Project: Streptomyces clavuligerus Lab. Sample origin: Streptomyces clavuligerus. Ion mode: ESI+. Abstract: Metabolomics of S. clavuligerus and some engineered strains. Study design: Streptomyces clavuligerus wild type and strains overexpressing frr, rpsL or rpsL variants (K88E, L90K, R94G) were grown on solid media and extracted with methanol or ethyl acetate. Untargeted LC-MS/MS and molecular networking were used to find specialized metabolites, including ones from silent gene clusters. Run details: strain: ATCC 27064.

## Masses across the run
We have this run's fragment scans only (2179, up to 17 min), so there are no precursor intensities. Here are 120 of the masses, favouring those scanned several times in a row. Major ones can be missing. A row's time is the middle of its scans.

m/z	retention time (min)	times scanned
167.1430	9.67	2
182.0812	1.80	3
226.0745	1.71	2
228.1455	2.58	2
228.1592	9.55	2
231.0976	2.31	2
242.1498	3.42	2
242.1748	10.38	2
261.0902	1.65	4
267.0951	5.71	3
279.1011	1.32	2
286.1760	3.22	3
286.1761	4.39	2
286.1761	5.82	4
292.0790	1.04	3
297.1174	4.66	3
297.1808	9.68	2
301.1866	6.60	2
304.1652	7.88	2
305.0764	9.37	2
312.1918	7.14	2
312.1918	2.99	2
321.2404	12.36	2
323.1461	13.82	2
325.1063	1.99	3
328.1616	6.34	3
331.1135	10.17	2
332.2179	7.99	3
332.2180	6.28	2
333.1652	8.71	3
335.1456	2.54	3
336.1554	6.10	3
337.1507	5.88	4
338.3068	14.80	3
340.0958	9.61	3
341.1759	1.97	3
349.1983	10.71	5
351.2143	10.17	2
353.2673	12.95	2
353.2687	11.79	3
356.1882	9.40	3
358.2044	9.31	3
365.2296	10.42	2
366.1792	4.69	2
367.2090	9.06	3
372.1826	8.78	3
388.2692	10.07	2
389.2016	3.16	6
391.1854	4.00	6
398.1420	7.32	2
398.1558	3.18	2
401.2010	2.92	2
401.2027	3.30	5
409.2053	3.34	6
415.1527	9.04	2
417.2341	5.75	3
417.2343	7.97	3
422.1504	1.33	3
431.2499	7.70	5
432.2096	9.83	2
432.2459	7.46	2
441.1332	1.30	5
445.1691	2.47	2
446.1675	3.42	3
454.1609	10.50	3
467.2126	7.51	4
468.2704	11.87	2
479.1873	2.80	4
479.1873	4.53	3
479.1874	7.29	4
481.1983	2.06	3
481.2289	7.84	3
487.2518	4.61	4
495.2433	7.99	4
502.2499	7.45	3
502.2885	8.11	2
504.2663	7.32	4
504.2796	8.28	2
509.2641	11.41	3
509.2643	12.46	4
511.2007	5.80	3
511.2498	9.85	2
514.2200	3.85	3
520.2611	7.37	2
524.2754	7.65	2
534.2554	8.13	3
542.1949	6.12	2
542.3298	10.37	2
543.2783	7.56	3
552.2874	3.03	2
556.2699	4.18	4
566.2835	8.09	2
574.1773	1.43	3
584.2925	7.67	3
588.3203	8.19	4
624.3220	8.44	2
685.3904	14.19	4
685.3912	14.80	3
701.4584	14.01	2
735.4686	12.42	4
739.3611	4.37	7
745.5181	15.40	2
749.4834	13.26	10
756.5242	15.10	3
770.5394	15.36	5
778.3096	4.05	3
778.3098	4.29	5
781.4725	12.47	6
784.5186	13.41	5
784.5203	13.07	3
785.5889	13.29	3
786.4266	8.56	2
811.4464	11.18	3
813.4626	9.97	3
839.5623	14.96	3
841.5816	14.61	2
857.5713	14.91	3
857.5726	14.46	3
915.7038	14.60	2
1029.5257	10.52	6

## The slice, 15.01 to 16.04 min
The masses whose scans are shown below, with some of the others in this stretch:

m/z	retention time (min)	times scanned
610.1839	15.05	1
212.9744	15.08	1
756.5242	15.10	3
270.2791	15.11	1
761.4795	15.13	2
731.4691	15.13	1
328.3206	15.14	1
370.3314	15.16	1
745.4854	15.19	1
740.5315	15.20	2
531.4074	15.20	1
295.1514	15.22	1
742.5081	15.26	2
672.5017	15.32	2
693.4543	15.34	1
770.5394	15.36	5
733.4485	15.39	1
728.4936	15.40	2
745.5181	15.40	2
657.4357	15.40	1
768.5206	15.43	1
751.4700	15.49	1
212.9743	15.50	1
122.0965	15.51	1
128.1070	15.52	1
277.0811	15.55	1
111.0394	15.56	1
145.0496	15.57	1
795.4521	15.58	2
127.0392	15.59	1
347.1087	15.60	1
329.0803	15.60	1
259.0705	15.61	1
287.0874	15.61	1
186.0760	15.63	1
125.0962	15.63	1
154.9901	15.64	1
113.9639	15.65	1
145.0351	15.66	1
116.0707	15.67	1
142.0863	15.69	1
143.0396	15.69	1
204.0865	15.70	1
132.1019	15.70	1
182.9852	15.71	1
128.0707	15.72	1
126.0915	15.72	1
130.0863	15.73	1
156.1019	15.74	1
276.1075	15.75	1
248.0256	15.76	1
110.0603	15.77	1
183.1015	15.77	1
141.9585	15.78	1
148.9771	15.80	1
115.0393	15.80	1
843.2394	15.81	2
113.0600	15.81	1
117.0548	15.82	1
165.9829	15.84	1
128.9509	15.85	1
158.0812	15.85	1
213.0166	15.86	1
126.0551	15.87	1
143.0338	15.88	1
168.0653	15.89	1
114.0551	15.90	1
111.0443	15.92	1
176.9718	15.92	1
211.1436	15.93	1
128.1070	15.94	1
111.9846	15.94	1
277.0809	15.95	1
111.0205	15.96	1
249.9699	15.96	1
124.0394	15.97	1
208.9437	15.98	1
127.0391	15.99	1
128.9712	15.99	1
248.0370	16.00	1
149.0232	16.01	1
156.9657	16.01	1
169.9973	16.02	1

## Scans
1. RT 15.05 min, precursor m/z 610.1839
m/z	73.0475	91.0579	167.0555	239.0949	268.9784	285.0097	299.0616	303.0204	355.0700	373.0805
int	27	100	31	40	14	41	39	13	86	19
Reads as siloxane background ion.

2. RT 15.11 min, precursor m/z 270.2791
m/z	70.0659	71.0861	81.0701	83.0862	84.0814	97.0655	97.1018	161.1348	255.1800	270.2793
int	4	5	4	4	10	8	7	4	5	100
The ion is C17H36NO+.
Peak formulas, by exact mass: 270.2793 C17H36NO+ precursor; 97.1018 C7H13+; 97.0655 C6H9O+; 84.0814 C5H10N+; 83.0862 C6H11+; 81.0701 C6H9+; 71.0861 C5H11+; 70.0659 C4H8N+
Possible structures for C17H35NO [M+H]+ (probability): N-heptadecylidenehydroxylamine, CCCCCCCCCCCCCCCCC=NO: 12%; 1-aminoheptadec-3-en-2-ol, CCCCCCCCCCCCCC=CC(O)CN: 5%; something else: 83%

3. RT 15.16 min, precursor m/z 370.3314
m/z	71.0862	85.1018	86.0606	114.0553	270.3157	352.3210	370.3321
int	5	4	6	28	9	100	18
The ion is C22H44NO3+.
Peak formulas, by exact mass: 370.3321 C22H44NO3+ precursor; 352.3210 C22H42NO2+ (H2O lost); 270.3157 C18H40N+; 114.0553 C5H8NO2+; 86.0606 C4H8NO+; 85.1018 C6H13+; 71.0862 C5H11+

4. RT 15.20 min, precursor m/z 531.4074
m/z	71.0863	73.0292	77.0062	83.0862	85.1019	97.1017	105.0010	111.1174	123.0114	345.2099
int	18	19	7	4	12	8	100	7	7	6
[M+H]+ of C30H58O5S; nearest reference CCCCCCCCCCCCOC(=O)CCSCCC(=O)OCCCCCCC(O)CCCCC, or a close isomer. Chain, branch and double-bond positions are not determined.
Peak formulas, by exact mass: 345.2099 C18H33O4S+; 123.0114 C3H7O3S+; 111.1174 C8H15+; 105.0010 C3H5O2S+; 97.1017 C7H13+; 85.1019 C6H13+; 83.0862 C6H11+; 77.0062 C2H5OS+; 73.0292 C3H5O2+; 71.0863 C5H11+

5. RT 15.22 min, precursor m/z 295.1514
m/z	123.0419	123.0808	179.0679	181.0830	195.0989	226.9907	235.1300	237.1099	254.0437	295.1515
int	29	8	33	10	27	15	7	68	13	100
Likely formula C14H24O5 ([M+Na]+, ion C14H24NaO5+).
Peak formulas, by exact mass: 295.1515 C14H24NaO5+ precursor; 237.1099 C11H18NaO4+ (C3H6O lost); 235.1300 C12H20NaO3+ (C2H4O2 lost); 195.0989 C9H16NaO3+; 181.0830 C8H14NaO3+; 179.0679 C8H12NaO3+; 123.0808 C8H11O+; 123.0419 C5H8NaO2+

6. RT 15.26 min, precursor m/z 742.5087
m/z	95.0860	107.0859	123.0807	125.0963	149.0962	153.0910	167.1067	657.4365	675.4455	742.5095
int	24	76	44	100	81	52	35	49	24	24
Nigericin, COC1CC(CC2CCC(C)C(C(C)C(=O)O)O2)OC2(OC(C)(C3CCC(C)(C4OC(C5OC(O)(CO)C(C)CC5C)CC4C)O3)CC2C)C1C or a close isomer (C40H68O11, [M+NH4]+).
Peak formulas, by exact mass: 742.5095 C40H72NO11+ precursor; 657.4365 C39H61O8+; 167.1067 C10H15O2+; 153.0910 C9H13O2+; 149.0962 C10H13O+; 125.0963 C8H13O+; 123.0807 C8H11O+; 107.0859 C8H11+; 95.0860 C7H11+
Possible structures for C40H68O11 [M+NH4]+ (probability): Nigericin, COC1CC(CC2CCC(C)C(C(C)C(=O)O)O2)OC2(OC(C)(C3CCC(C)(C4OC(C5OC(O)(CO)C(C)CC5C)CC4C)O3)CC2C)C1C: 40%; Abierixin, COC1CC(CC(O)CCC(C)C=C(C)C(=O)O)OC2(OC(C)(C3CCC(C)(C4OC(C5OC(O)(CO)C(C)CC5C)CC4C)O3)CC2C)C1C: 12%; CC1CC(C)C(O)(CO)OC1C1CC(C)C(C2(C)CCC(C3(C)CC(C)C4(OC(CC5CCC(C)C(C(C)C(=O)O)O5)CC(CO)C4C)O3)O2)O1: 4%; something else: 44%

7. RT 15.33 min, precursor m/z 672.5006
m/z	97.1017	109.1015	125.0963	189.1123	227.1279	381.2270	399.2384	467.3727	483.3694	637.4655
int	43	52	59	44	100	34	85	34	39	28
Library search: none. No confident formula. Precursor loses H2O + NH3 to 637.4655. Fragments with one fitting formula: 125.0963 C8H13O+, 109.1015 C8H13+, 97.1017 C7H13+.

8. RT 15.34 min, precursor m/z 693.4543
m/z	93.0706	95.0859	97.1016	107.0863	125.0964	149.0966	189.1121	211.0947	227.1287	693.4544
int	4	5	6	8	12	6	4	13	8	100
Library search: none. No confident formula. Fragments with one fitting formula: 149.0966 C10H13O+, 125.0964 C8H13O+, 107.0863 C8H11+, 97.1016 C7H13+, 95.0859 C7H11+, 93.0706 C7H9+.

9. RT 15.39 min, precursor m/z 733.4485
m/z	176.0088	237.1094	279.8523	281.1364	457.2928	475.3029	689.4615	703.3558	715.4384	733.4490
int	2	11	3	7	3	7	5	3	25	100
Likely formula C39H66O11 ([M+Na]+, ion C39H66NaO11+).
Peak formulas, by exact mass: 733.4490 C39H66NaO11+ precursor; 715.4384 C39H64NaO10+ (H2O lost); 689.4615 C38H66NaO9+ (CO2 lost); 475.3029 C26H44NaO6+; 457.2928 C26H42NaO5+; 281.1364 C13H22NaO5+; 237.1094 C11H18NaO4+
Possible structures for C39H66O11 [M+Na]+ (probability): O-Demethylabierixin, CC(=CC(C)C(=O)O)CCC(O)CC1CC(O)C(C)C2(O1)OC(C)(C1CCC(C)(C3OC(C4OC(O)(CO)C(C)CC4C)CC3C)O1)CC2C: 19%; CC1CC(C)C(O)(CO)OC1C1CC(C)C(C2(C)CCC(C3(C)CC(C)C4(OC(CC5CCC(C)C(C(C)C(=O)O)O5)CC(O)C4C)O3)O2)O1 (in silico): 14%; something else: 67%

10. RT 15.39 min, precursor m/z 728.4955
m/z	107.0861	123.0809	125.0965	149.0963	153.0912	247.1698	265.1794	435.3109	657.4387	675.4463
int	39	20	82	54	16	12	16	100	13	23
Comes out with scan 9, and the two masses fit one molecule, C39H66O11, as [M+Na]+ there and [M+NH4]+ here. The ion is then C39H70NO11+.
Peak formulas, by exact mass: 675.4463 C39H63O9+ (2 H2O + NH3 lost); 657.4387 C39H61O8+; 435.3109 C26H43O5+; 265.1794 C16H25O3+; 247.1698 C16H23O2+; 153.0912 C9H13O2+; 149.0963 C10H13O+; 125.0965 C8H13O+; 123.0809 C8H11O+; 107.0861 C8H11+
Possible structures for C39H66O11 [M+NH4]+ (probability): O-Demethylabierixin, CC(=CC(C)C(=O)O)CCC(O)CC1CC(O)C(C)C2(O1)OC(C)(C1CCC(C)(C3OC(C4OC(O)(CO)C(C)CC4C)CC3C)O1)CC2C: 7%; CC1CC(C)C(O)(CO)OC1C1CC(C)C(C2(C)CCC(C3(C)CC(C)C4(OC(CC5CCC(C)C(C(C)C(=O)O)O5)CC(O)C4C)O3)O2)O1 (in silico): 4%; C=CCOC(=O)C(C)C(OC)C(C)C1OC2(CCC(C)(C3CCC(CC)(C4OC(C5OC(O)(CO)C(C)CC5C)CC4C)O3)O2)CC(O)C1C: 3%; something else: 86%

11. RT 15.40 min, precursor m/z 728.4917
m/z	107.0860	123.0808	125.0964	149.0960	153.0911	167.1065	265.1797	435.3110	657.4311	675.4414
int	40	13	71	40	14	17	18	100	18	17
Comes out with scan 9, and together they fit one molecule, C39H66O11, as [M+Na]+ there and [M+NH4]+ here. So this ion is probably C39H70NO11+.
Peak formulas, by exact mass: 435.3110 C26H43O5+; 265.1797 C16H25O3+; 167.1065 C10H15O2+; 153.0911 C9H13O2+; 149.0960 C10H13O+; 125.0964 C8H13O+; 123.0808 C8H11O+; 107.0860 C8H11+
Possible structures for C39H66O11 [M+NH4]+ (probability): O-Demethylabierixin, CC(=CC(C)C(=O)O)CCC(O)CC1CC(O)C(C)C2(O1)OC(C)(C1CCC(C)(C3OC(C4OC(O)(CO)C(C)CC4C)CC3C)O1)CC2C: 7%; CC1CC(C)C(O)(CO)OC1C1CC(C)C(C2(C)CCC(C3(C)CC(C)C4(OC(CC5CCC(C)C(C(C)C(=O)O)O5)CC(O)C4C)O3)O2)O1 (in silico): 4%; C=CCOC(=O)C(C)C(OC)C(C)C1OC2(CCC(C)(C3CCC(CC)(C4OC(C5OC(O)(CO)C(C)CC5C)CC4C)O3)O2)CC(O)C1C: 3%; something else: 86%

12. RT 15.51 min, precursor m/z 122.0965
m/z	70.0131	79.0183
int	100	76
Best ion formula, uncertain: C8H12N+. Some main peaks are unassigned, so the spectrum may be mixed.

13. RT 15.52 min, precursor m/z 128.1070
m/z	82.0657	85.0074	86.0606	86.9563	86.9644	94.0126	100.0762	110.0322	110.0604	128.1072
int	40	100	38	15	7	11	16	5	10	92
Best ion formula, uncertain: C7H14NO+. The call may need more than this one scan.

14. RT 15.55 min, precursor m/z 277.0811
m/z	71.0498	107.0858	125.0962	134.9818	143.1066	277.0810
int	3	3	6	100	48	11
Likely formula C9H19O6P ([M+Na]+, ion C9H19NaO6P+).
Peak formulas, by exact mass: 277.0810 C9H19NaO6P+ precursor; 143.1066 C8H15O2+; 134.9818 CH5NaO4P+; 125.0962 C8H13O+

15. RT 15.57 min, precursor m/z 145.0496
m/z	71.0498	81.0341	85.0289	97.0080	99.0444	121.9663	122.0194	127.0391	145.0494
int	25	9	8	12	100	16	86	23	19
The ion is C6H9O4+.
Peak formulas, by exact mass: 145.0494 C6H9O4+ precursor; 127.0391 C6H7O3+ (H2O lost); 99.0444 C5H7O2+ (CH2O2 lost); 85.0289 C4H5O2+ (C2H4O2 lost); 81.0341 C5H5O+ (CH2O2 + H2O lost); 71.0498 C4H7O+ (C2H2O3 lost)

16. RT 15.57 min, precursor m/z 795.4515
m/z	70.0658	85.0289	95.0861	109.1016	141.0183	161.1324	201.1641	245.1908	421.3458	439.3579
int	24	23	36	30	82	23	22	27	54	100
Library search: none. No confident formula. Fragments with one fitting formula: 161.1324 C12H17+, 141.0183 C6H5O4+, 109.1016 C8H13+, 95.0861 C7H11+, 85.0289 C4H5O2+.

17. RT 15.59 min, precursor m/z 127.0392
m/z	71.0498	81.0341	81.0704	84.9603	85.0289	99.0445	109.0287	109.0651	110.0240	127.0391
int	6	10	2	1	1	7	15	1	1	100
The ion is C6H7O3+.
Peak formulas, by exact mass: 127.0391 C6H7O3+ precursor; 109.0287 C6H5O2+ (H2O lost); 99.0445 C5H7O2+ (CO lost); 85.0289 C4H5O2+ (C2H2O lost); 81.0341 C5H5O+ (CH2O2 lost); 71.0498 C4H7O+ (C2O2 lost)

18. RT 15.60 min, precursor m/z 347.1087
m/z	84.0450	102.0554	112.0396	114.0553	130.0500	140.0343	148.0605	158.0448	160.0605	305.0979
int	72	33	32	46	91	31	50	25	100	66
Likely formula C13H18N2O9 ([M+H]+, ion C13H19N2O9+).
Peak formulas, by exact mass: 305.0979 C11H17N2O8+ (C2H2O lost); 160.0605 C6H10NO4+; 158.0448 C6H8NO4+; 148.0605 C5H10NO4+; 140.0343 C6H6NO3+; 130.0500 C5H8NO3+; 114.0553 C5H8NO2+; 112.0396 C5H6NO2+; 102.0554 C4H8NO2+; 84.0450 C4H6NO+

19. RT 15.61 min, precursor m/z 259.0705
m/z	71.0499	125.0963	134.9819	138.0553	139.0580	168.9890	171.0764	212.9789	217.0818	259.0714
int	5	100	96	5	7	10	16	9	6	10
Best ion formula, uncertain: C9H17NaO5P+. This ion alone may not settle the call.
Peak formulas, by exact mass: 259.0714 C9H17NaO5P+ precursor; 134.9819 CH5NaO4P+; 125.0963 C8H13O+; 71.0499 C4H7O+

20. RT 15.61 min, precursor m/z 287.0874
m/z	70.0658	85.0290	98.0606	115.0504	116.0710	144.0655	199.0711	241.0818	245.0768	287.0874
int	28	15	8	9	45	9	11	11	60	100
The ion is C11H15N2O7+.
Peak formulas, by exact mass: 287.0874 C11H15N2O7+ precursor; 245.0768 C9H13N2O6+ (C2H2O lost); 241.0818 C10H13N2O5+ (CH2O2 lost); 199.0711 C8H11N2O4+ (C3H4O3 lost); 144.0655 C6H10NO3+; 116.0710 C5H10NO2+; 115.0504 C4H7N2O2+; 98.0606 C5H8NO+; 85.0290 C4H5O2+; 70.0658 C4H8N+

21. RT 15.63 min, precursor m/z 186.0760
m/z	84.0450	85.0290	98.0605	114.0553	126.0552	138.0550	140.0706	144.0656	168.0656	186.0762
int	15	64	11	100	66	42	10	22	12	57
The ion is C8H12NO4+.
Peak formulas, by exact mass: 186.0762 C8H12NO4+ precursor; 168.0656 C8H10NO3+ (H2O lost); 144.0656 C6H10NO3+ (C2H2O lost); 140.0706 C7H10NO2+ (CH2O2 lost); 138.0550 C7H8NO2+ (CH4O2 lost); 126.0552 C6H8NO2+ (C2H4O2 lost); 114.0553 C5H8NO2+ (C3H4O2 lost); 98.0605 C5H8NO+ (C3H4O3 lost); 85.0290 C4H5O2+; 84.0450 C4H6NO+

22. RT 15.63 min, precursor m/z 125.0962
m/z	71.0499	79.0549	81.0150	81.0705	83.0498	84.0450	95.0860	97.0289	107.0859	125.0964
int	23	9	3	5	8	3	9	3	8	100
The ion is C8H13O+.
Peak formulas, by exact mass: 125.0964 C8H13O+ precursor; 107.0859 C8H11+ (H2O lost); 95.0860 C7H11+ (CH2O lost); 83.0498 C5H7O+ (C3H6 lost); 81.0705 C6H9+ (C2H4O lost); 79.0549 C6H7+ (C2H6O lost); 71.0499 C4H7O+ (C4H6 lost)

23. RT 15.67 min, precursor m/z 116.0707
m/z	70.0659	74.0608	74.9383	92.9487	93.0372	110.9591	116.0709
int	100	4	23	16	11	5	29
Likely formula C5H9NO2 ([M+H]+, ion C5H10NO2+).
Peak formulas, by exact mass: 116.0709 C5H10NO2+ precursor; 70.0659 C4H8N+ (CH2O2 lost)
Possible structures for C5H9NO2 [M+H]+ (probability): Proline, O=C(O)C1CCCN1: 40%; something else: 60%

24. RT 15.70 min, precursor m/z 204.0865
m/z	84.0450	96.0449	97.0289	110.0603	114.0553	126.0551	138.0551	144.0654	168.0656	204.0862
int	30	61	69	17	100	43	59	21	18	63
The ion is C8H14NO5+.
Peak formulas, by exact mass: 204.0862 C8H14NO5+ precursor; 168.0656 C8H10NO3+ (2 H2O lost); 144.0654 C6H10NO3+ (C2H4O2 lost); 138.0551 C7H8NO2+; 126.0551 C6H8NO2+ (C2H6O3 lost); 114.0553 C5H8NO2+ (C3H6O3 lost); 110.0603 C6H8NO+ (C2H6O4 lost); 97.0289 C5H5O2+; 96.0449 C5H6NO+; 84.0450 C4H6NO+

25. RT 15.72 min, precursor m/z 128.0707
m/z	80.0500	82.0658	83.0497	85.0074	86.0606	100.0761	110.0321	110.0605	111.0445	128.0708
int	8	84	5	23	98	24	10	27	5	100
The ion is C6H10NO2+.
Peak formulas, by exact mass: 128.0708 C6H10NO2+ precursor; 111.0445 C6H7O2+ (NH3 lost); 110.0605 C6H8NO+ (H2O lost); 100.0761 C5H10NO+ (CO lost); 86.0606 C4H8NO+ (C2H2O lost); 83.0497 C5H7O+ (CH3NO lost); 82.0658 C5H8N+ (CH2O2 lost); 80.0500 C5H6N+ (CH4O2 lost)

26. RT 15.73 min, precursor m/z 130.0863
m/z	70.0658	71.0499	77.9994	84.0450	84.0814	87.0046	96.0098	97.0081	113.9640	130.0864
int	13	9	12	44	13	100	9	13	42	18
Likely formula C6H11NO2 ([M+H]+, ion C6H12NO2+). Some main peaks are unassigned, so the spectrum may be mixed.

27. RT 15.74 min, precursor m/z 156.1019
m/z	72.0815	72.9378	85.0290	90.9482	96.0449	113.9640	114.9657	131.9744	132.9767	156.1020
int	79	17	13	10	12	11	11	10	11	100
The ion is C8H14NO2+.
Peak formulas, by exact mass: 156.1020 C8H14NO2+ precursor; 96.0449 C5H6NO+ (C3H8O lost); 85.0290 C4H5O2+ (C4H9N lost); 72.0815 C4H10N+ (C4H4O2 lost)

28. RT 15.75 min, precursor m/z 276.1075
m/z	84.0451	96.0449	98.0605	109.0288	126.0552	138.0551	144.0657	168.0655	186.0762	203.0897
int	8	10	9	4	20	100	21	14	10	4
The ion is C11H18NO7+. Class: Organooxygen compounds.
Peak formulas, by exact mass: 186.0762 C8H12NO4+ (C3H6O3 lost); 168.0655 C8H10NO3+; 144.0657 C6H10NO3+; 138.0551 C7H8NO2+; 126.0552 C6H8NO2+; 109.0288 C6H5O2+; 98.0605 C5H8NO+; 96.0449 C5H6NO+; 84.0451 C4H6NO+

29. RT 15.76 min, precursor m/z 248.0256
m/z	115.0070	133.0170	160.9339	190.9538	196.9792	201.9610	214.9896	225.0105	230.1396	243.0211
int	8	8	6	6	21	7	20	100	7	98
Reads as metal adduct ion.

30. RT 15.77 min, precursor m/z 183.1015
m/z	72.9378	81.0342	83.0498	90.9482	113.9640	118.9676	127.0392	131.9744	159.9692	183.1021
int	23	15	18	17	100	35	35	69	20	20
Likely formula C10H14O3 ([M+H]+, ion C10H15O3+). Some main peaks are unassigned, so the spectrum may be mixed.

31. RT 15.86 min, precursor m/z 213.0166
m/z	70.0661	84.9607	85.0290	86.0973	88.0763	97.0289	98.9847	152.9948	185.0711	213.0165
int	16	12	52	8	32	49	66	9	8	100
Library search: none. No confident formula. Precursor loses C2H4O2 to 152.9948. Fragments with one fitting formula: 85.0290 C4H5O2+.

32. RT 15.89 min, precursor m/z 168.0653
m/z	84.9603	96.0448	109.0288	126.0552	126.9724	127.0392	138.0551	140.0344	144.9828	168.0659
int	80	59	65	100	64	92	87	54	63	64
The ion is C8H10NO3+.
Peak formulas, by exact mass: 168.0659 C8H10NO3+ precursor; 140.0344 C6H6NO3+ (C2H4 lost); 138.0551 C7H8NO2+ (CH2O lost); 127.0392 C6H7O3+ (C2H3N lost); 126.0552 C6H8NO2+ (C2H2O lost); 109.0288 C6H5O2+ (C2H5NO lost); 96.0448 C5H6NO+ (C3H4O2 lost)

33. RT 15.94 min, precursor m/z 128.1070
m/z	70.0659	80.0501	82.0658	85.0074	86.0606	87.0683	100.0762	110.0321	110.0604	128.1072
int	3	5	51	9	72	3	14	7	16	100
The ion is C7H14NO+.
Peak formulas, by exact mass: 128.1072 C7H14NO+ precursor; 100.0762 C5H10NO+ (C2H4 lost); 86.0606 C4H8NO+ (C3H6 lost); 82.0658 C5H8N+ (C2H6O lost); 80.0501 C5H6N+; 70.0659 C4H8N+ (C3H6O lost)

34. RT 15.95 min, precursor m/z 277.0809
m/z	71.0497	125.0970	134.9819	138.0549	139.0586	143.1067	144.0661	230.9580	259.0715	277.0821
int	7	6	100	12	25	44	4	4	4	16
Likely formula C9H19O6P ([M+Na]+, ion C9H19NaO6P+).
Peak formulas, by exact mass: 277.0821 C9H19NaO6P+ precursor; 259.0715 C9H17NaO5P+ (H2O lost); 143.1067 C8H15O2+; 134.9819 CH5NaO4P+; 125.0970 C8H13O+; 71.0497 C4H7O+

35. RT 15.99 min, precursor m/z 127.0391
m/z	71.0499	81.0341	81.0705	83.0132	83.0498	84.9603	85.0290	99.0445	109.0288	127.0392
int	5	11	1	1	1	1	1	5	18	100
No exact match. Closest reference: patulin, O=C1C=C2C(=CCOC2O)O1 ([M+H]+ 155.0339), shifted by -27.9949 (-CO). Likely C6H6O3, observed as [M+H]+. The scaffold is a hypothesis.
Peak formulas, by exact mass: 127.0392 C6H7O3+ precursor; 109.0288 C6H5O2+ (H2O lost); 99.0445 C5H7O2+ (CO lost); 85.0290 C4H5O2+ (C2H2O lost); 83.0498 C5H7O+ (CO2 lost); 83.0132 C4H3O2+ (C2H4O lost); 81.0341 C5H5O+ (CH2O2 lost); 71.0499 C4H7O+ (C2O2 lost)

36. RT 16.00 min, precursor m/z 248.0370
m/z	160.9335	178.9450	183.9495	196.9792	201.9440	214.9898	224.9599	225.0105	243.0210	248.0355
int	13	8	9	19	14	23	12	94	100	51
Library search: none. No confident formula.

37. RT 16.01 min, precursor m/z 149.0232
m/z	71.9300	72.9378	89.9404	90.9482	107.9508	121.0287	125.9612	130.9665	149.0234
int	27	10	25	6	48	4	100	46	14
Reads as inorganic or metal-containing ion.

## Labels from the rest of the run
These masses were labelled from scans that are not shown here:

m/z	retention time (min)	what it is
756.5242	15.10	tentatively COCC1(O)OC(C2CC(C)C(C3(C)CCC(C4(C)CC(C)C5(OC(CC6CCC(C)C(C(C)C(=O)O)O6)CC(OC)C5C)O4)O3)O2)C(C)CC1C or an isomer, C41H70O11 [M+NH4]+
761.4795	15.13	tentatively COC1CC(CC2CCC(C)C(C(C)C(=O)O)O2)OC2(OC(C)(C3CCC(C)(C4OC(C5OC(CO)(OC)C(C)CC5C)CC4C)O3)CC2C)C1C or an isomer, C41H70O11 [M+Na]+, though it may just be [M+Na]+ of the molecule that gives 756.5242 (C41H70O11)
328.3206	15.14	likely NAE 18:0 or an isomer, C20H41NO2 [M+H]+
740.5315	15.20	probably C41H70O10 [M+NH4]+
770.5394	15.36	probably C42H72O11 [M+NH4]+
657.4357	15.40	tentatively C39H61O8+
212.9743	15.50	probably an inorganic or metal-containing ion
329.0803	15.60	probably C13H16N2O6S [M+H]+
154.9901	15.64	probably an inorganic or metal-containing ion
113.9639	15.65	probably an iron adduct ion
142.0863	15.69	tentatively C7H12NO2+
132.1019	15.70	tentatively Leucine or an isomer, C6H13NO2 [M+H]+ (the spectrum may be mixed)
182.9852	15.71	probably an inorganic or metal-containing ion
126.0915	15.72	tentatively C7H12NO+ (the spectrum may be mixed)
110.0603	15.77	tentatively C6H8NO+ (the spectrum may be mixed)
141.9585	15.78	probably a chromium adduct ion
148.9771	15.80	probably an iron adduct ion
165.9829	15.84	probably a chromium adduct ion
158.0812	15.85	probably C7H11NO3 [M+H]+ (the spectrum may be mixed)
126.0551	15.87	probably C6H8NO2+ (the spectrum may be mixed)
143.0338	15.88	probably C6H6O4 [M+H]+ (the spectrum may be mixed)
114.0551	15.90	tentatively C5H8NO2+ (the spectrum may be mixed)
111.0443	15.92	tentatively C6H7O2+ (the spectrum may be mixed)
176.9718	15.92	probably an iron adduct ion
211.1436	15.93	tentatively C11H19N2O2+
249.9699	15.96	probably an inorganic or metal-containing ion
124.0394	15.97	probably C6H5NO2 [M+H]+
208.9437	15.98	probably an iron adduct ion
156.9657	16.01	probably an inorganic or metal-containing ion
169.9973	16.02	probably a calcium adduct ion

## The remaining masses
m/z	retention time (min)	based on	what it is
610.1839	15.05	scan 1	probably a siloxane background ion
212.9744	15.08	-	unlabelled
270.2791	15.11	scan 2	C17H36NO+
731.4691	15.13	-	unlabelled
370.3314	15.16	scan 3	C22H44NO3+
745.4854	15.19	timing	probably [M+Na]+ of the molecule that gives 740.5315 (C41H70O10)
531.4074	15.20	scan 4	tentatively CCCCCCCCCCCCOC(=O)CCSCCC(=O)OCCCCCCC(O)CCCCC or an isomer, C30H58O5S [M+H]+, usually a lab contaminant
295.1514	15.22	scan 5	probably C14H24O5 [M+Na]+
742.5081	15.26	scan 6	Nigericin or an isomer, C40H68O11 [M+NH4]+
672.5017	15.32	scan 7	unlabelled
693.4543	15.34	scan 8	unlabelled
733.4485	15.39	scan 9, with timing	probably [M+Na]+ of the molecule that gives 728.4936 (C39H66O11)
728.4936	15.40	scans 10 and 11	probably C39H66O11 [M+NH4]+
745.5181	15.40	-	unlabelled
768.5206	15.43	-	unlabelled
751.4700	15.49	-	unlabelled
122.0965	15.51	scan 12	tentatively C8H12N+ (the spectrum may be mixed)
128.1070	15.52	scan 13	tentatively C7H14NO+
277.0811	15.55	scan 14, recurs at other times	probably C9H19O6P [M+Na]+ (perhaps background, or a peak's tail)
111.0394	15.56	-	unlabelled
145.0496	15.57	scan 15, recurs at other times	C6H9O4+ (perhaps background, or a peak's tail)
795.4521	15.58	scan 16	unlabelled
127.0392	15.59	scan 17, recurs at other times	C6H7O3+ (perhaps background, or a peak's tail)
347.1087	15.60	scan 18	probably C13H18N2O9 [M+H]+
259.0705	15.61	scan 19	tentatively C9H17NaO5P+
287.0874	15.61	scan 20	C11H15N2O7+
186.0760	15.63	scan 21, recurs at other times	C8H12NO4+ (perhaps background, or a peak's tail)
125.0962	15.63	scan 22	C8H13O+
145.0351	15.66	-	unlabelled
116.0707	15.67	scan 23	probably C5H9NO2 [M+H]+
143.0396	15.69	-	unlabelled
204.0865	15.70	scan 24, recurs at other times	C8H14NO5+ (perhaps background, or a peak's tail)
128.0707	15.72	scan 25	C6H10NO2+
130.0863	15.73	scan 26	probably C6H11NO2 [M+H]+ (the spectrum may be mixed)
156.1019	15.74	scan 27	C8H14NO2+
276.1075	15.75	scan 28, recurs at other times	C11H18NO7+ (perhaps background, or a peak's tail)
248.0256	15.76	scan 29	probably a metal adduct ion
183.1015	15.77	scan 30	probably C10H14O3 [M+H]+ (the spectrum may be mixed)
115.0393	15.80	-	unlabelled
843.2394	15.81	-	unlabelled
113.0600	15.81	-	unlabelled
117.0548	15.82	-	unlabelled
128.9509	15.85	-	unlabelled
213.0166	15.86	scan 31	unlabelled
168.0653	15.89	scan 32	C8H10NO3+
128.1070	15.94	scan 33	C7H14NO+
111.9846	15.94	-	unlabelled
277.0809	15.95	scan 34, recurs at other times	probably C9H19O6P [M+Na]+ (perhaps background, or a peak's tail)
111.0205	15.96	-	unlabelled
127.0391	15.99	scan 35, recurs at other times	probably C6H6O3 [M+H]+ (perhaps background, or a peak's tail)
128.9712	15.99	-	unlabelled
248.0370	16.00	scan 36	unlabelled
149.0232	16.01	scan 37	probably an inorganic or metal-containing ion

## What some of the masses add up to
- At 15.20 min, 2 masses probably come from one molecule, C41H70O10: 740.5315 [M+NH4]+ and 745.4854 [M+Na]+.
- At 15.40 min, 2 masses probably come from one molecule, C39H66O11: 728.4936 [M+NH4]+ and 733.4485 [M+Na]+.